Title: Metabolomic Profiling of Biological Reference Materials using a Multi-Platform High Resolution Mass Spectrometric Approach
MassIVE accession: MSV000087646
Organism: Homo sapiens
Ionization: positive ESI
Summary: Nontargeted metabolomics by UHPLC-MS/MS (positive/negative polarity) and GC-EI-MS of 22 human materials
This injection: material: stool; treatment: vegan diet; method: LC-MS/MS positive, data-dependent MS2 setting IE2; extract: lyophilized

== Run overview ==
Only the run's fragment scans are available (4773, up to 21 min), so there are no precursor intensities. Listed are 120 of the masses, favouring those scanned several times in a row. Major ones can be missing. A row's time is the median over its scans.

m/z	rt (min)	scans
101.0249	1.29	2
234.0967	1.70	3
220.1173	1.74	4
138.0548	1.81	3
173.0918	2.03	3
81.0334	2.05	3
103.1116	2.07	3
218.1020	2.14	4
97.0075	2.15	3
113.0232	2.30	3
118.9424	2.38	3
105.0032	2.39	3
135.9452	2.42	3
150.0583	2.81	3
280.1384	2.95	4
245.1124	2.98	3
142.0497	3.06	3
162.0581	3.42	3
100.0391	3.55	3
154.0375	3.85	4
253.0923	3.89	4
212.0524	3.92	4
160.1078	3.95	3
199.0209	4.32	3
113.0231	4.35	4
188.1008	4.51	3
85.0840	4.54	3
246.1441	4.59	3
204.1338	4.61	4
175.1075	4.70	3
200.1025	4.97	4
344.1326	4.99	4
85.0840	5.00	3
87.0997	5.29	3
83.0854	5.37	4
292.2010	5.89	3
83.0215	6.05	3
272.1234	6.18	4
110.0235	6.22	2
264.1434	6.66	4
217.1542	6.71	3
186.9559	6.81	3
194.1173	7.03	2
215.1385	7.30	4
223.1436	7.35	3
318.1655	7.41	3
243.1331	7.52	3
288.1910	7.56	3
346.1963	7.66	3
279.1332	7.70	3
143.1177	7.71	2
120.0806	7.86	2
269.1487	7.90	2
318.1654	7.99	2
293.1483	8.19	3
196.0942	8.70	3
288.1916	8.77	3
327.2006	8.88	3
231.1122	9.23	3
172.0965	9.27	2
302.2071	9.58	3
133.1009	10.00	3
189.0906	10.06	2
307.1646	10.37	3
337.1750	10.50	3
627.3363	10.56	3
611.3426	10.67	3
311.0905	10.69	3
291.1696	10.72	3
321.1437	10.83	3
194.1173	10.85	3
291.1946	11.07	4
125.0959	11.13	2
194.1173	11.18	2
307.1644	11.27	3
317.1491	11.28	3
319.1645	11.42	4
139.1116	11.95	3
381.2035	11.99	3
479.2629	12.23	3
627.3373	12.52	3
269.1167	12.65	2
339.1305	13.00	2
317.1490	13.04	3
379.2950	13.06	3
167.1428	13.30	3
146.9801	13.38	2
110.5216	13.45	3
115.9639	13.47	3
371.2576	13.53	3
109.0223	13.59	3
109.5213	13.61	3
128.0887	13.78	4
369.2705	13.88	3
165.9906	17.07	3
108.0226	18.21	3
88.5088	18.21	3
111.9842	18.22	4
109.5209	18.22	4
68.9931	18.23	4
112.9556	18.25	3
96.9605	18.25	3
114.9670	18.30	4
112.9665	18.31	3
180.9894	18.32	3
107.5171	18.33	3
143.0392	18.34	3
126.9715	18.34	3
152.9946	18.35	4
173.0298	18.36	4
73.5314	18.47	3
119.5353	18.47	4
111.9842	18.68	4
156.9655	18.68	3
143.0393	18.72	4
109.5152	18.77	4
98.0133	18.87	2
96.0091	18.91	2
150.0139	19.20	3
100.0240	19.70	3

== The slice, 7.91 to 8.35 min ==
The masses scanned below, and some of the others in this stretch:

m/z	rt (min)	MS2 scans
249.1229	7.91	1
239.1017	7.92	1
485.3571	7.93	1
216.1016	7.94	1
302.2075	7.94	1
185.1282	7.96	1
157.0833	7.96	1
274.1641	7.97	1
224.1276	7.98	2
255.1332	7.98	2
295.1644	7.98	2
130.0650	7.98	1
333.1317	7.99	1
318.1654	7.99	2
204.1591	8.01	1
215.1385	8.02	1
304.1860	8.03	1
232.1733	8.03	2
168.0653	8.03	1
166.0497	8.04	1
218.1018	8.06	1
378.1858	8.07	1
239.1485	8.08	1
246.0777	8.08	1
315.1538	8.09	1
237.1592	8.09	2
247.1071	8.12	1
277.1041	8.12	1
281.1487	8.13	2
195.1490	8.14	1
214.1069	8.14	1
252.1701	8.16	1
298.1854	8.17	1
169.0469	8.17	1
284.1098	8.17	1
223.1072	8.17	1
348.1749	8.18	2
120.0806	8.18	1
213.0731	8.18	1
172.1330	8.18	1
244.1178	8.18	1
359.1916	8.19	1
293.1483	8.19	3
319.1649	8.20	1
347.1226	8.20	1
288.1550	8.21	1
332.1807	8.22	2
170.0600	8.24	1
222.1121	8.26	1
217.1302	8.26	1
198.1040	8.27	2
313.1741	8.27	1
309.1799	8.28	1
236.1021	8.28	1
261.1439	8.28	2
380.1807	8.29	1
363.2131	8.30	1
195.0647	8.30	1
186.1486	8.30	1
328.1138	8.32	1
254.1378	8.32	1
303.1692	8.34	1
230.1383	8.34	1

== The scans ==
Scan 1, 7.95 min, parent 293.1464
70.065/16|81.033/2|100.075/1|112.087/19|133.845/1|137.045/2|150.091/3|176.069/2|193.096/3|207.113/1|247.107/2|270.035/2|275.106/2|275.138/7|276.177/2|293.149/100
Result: By mass alone: 150.091 C9H12NO+, 112.087 C5H10N3+, 100.075 C5H10NO+, 81.033 C5H5O+, 70.065 C4H8N+.

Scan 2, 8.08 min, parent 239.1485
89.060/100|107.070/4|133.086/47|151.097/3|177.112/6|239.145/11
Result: [M+H]+ of C10H22O6, probably pentaethylene glycol, OCCOCCOCCOCCOCCO. Estimated probability 0.90. Likely class: Organooxygen compounds.
Ranked candidates for C10H22O6 [M+H]+:
pentaethylene glycol, OCCOCCOCCOCCOCCO 0.90
something else 0.10

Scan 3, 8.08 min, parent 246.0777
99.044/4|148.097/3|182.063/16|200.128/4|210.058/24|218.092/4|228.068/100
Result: Mass differences fit H2O to 228.068. Likely formula C10H15NO4S ([M+H]+, ion C10H16NO4S+). Estimated probability 0.83.
Ranked candidates for C10H15NO4S [M+H]+:
O=C(O)CCCCC1SCC2NC(=O)OC21 0.17
O=C(O)CCCCC(=O)NC1CCSC1=O (in silico) 0.05
something else 0.78

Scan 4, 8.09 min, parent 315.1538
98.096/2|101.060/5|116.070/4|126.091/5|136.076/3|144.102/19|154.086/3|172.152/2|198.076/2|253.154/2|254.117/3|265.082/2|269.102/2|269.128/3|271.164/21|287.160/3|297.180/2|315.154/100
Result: Mass differences fit CO to 287.160, CO2 to 271.164. Tentative composition C14H23N2O6+. Estimated probability 0.77.

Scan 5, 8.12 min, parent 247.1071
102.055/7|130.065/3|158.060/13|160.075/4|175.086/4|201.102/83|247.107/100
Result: Likely formula C13H14N2O3 ([M+H]+, ion C13H15N2O3+). Estimated probability 0.86. Likely class: Carboxylic acids and derivatives.

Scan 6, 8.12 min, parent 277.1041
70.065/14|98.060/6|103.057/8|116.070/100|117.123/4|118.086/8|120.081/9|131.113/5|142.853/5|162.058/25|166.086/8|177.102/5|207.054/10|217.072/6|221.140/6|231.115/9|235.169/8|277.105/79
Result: Elutes with scan 2, and the two masses fit one molecule, C10H22O6, as [M+H]+ there and [M+K]+ here. From this scan alone: By mass alone: 120.081 C8H10N+, 118.086 C5H12NO2+, 116.070 C5H10NO2+, 98.060 C5H8NO+, 70.065 C4H8N+.

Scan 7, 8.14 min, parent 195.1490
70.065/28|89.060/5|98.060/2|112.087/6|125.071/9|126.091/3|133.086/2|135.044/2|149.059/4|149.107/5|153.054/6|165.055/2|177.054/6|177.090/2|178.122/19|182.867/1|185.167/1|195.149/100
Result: Mass differences fit NH3 to 178.122, C2H6O to 149.107. Tentative composition C11H19N2O+. Estimated probability 0.88.

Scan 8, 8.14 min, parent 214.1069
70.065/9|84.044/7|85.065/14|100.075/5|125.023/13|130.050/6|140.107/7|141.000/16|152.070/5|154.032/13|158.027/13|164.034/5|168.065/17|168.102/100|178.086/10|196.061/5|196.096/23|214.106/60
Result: Likely formula C10H15NO4 ([M+H]+, ion C10H16NO4+). Estimated probability 0.91.
Ranked candidates for C10H15NO4 [M+H]+:
kainic acid, C=C(C)C1CNC(C(=O)O)C1CC(=O)O 0.31
CC1(C)OC(=O)CC2C(C(=O)O)NCC21 0.07
CC(C)(C)C(=O)N1C(=O)CCC1C(=O)O 0.06
something else 0.56

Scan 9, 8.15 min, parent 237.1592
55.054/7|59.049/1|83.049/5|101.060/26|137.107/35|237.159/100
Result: Composition C13H21N2O2+; not identified further. Estimated probability 0.98.

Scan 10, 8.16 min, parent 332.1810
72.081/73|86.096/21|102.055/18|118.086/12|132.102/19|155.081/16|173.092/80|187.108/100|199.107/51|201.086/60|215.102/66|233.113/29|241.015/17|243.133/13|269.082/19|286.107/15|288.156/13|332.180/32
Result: Likely formula C14H25N3O6 ([M+H]+, ion C14H26N3O6+). Estimated probability 0.95.

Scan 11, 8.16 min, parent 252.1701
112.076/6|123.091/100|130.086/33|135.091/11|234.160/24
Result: Composition C13H22N3O2+; not identified further. Estimated probability 0.90.

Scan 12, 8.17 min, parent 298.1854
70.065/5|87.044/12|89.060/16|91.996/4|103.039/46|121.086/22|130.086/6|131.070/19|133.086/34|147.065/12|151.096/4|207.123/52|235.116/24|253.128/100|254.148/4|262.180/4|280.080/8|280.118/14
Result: Likely formula C12H24O7 ([M+NH4]+, ion C12H28NO7+). Estimated probability 0.96.
Ranked candidates for C12H24O7 [M+NH4]+:
CCOC(=O)COCCOCCOCCOCCO 0.48
something else 0.52

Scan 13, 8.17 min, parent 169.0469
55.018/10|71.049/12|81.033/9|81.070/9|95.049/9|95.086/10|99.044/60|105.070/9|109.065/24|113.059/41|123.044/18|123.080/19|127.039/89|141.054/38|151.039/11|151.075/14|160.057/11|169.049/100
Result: By mass alone: 127.039 C6H7O3+, 113.059 C6H9O2+, 99.044 C5H7O2+, 71.049 C4H7O+, 55.018 C3H3O+. Candidate ion formulas, none certain: C6H10NaO4+ 0.09.

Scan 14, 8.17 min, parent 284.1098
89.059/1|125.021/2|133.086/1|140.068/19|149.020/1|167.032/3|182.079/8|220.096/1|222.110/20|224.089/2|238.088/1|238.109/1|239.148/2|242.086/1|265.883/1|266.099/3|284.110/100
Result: Likely formula C11H19NO6 ([M+Na]+, ion C11H19NNaO6+). Estimated probability 0.98.

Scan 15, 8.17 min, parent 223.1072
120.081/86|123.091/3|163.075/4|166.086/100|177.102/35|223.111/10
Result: Putatively Glycyl-L-phenylalanine (C11H14N2O3, [M+H]+): C(N)C(=O)NC(Cc1ccccc1)C(=O)O Stereochemistry is not determined. Compound class: Organic acids and derivatives / Carboxylic acids and derivatives.

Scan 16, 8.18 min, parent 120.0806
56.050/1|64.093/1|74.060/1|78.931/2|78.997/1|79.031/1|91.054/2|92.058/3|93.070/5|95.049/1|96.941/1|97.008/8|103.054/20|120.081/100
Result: Composition C8H10N+; not identified further. Possibly formed in the source. Estimated probability 1.00.

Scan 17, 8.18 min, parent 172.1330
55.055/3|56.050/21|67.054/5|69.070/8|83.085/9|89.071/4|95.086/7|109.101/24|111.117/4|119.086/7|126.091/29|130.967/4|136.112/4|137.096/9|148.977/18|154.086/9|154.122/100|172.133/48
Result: Likely formula C9H17NO2 ([M+H]+, ion C9H18NO2+). Estimated probability 0.73.

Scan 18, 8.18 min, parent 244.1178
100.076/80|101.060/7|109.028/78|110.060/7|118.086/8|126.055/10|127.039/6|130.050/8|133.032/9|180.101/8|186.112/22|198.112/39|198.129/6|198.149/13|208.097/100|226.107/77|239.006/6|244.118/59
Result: Composition C11H18NO5+; not identified further. Estimated probability 1.00.

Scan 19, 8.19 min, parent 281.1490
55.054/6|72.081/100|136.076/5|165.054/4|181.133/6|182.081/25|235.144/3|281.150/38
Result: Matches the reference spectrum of Val-Tyr. Formula C14H20N2O4, ion [M+H]+, structure CC(C)C(N)C(=O)NC(Cc1ccc(O)cc1)C(=O)O.

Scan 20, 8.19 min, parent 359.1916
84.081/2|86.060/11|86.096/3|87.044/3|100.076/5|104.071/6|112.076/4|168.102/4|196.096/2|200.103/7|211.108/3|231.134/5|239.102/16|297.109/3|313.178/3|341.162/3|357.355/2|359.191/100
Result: Tentative composition C15H27N4O6+. Another ion of the same compound would help confirm this. Estimated probability 0.72.

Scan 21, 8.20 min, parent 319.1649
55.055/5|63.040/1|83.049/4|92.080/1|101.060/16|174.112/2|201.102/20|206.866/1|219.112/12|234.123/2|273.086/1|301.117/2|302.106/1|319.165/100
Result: By mass alone: 174.112 C8H16NO3+, 101.060 C5H9O2+, 83.049 C5H7O+, 55.055 C4H7+. Candidate ion formulas, none certain: C17H23N2O4+ 0.78.

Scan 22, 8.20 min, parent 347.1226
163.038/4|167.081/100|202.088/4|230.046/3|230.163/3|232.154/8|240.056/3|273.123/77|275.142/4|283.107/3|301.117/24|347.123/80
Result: Likely formula C17H18N2O6 ([M+H]+, ion C17H19N2O6+). Estimated probability 0.93.

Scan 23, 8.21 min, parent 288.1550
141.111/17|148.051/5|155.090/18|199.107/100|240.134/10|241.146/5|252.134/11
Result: Mass differences fit 2 H2O to 252.134. Likely formula C12H21N3O5 ([M+H]+, ion C12H22N3O5+). Estimated probability 0.71.

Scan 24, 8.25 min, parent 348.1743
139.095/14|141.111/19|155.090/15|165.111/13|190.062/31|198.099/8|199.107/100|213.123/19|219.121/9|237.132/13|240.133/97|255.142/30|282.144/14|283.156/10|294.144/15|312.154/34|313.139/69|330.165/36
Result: Mass differences fit H2O + NH3 to 313.139, 2 H2O to 312.154, 3 H2O to 294.144.

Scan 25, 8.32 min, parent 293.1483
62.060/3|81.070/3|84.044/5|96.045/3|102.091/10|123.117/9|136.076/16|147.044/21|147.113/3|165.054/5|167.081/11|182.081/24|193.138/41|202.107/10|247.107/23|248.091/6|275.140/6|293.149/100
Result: Mass differences fit C2H7N to 248.091, C2H6O to 247.107. Composition C15H21N2O4+; not identified further. Estimated probability 0.92. Likely class: Carboxylic acids and derivatives. A better scan would help confirm this.

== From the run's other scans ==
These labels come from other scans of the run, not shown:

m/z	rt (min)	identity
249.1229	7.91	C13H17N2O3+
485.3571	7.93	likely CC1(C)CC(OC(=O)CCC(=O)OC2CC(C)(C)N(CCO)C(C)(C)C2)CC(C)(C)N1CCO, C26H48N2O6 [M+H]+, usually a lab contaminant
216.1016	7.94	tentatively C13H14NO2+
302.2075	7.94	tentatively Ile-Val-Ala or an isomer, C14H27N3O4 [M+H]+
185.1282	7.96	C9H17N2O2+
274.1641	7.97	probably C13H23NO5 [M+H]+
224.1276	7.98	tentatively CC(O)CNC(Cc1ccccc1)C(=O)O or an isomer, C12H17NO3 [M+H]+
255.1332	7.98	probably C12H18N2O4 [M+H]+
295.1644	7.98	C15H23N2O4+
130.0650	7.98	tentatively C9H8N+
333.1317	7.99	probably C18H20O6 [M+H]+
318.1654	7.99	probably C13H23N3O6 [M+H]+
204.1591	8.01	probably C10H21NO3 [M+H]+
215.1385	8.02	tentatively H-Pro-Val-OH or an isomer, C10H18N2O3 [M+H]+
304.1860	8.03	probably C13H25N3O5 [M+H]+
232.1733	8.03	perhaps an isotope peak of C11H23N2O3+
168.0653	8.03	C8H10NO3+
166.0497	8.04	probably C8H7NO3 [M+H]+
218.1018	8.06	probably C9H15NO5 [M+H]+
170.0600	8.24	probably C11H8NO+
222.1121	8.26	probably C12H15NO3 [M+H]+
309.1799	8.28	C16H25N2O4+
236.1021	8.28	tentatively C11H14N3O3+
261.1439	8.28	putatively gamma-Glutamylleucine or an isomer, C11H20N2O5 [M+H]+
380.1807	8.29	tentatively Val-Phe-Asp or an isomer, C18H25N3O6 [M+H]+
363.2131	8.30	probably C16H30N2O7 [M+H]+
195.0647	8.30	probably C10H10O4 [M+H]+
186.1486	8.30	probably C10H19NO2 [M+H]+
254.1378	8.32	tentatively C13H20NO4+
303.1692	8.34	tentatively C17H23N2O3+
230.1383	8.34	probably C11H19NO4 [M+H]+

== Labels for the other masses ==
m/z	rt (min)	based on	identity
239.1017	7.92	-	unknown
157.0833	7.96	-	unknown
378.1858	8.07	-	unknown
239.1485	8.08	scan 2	likely pentaethylene glycol, C10H22O6 [M+H]+, usually a lab contaminant
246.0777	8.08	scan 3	probably C10H15NO4S [M+H]+
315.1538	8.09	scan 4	tentatively C14H23N2O6+
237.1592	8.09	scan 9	C13H21N2O2+
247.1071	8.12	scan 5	probably C13H14N2O3 [M+H]+
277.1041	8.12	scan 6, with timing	probably [M+K]+ of the molecule that gives 239.1485 (likely pentaethylene glycol), usually a lab contaminant
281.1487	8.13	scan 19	putatively Val-Tyr, C14H20N2O4 [M+H]+
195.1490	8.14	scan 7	tentatively C11H19N2O+
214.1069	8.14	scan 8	probably C10H15NO4 [M+H]+
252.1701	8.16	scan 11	C13H22N3O2+
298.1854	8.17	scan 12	probably C12H24O7 [M+NH4]+
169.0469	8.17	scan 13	unknown
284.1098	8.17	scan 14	probably C11H19NO6 [M+Na]+
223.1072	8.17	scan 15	putatively Glycyl-L-phenylalanine, C11H14N2O3 [M+H]+
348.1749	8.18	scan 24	unknown
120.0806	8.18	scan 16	C8H10N+
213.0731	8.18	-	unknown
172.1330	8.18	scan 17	probably C9H17NO2 [M+H]+
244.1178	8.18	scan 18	C11H18NO5+
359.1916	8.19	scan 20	tentatively C15H27N4O6+
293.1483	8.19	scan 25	probably C15H21N2O4+
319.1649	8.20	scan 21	unknown
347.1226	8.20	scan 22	probably C17H18N2O6 [M+H]+
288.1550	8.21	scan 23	probably C12H21N3O5 [M+H]+
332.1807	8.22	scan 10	probably C14H25N3O6 [M+H]+
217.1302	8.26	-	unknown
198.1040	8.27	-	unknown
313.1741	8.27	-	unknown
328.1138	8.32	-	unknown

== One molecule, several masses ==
- At 8.08 min, 2 masses probably come from one molecule, likely pentaethylene glycol (C10H22O6), usually a lab contaminant: 239.1485 [M+H]+ and 277.1041 [M+K]+.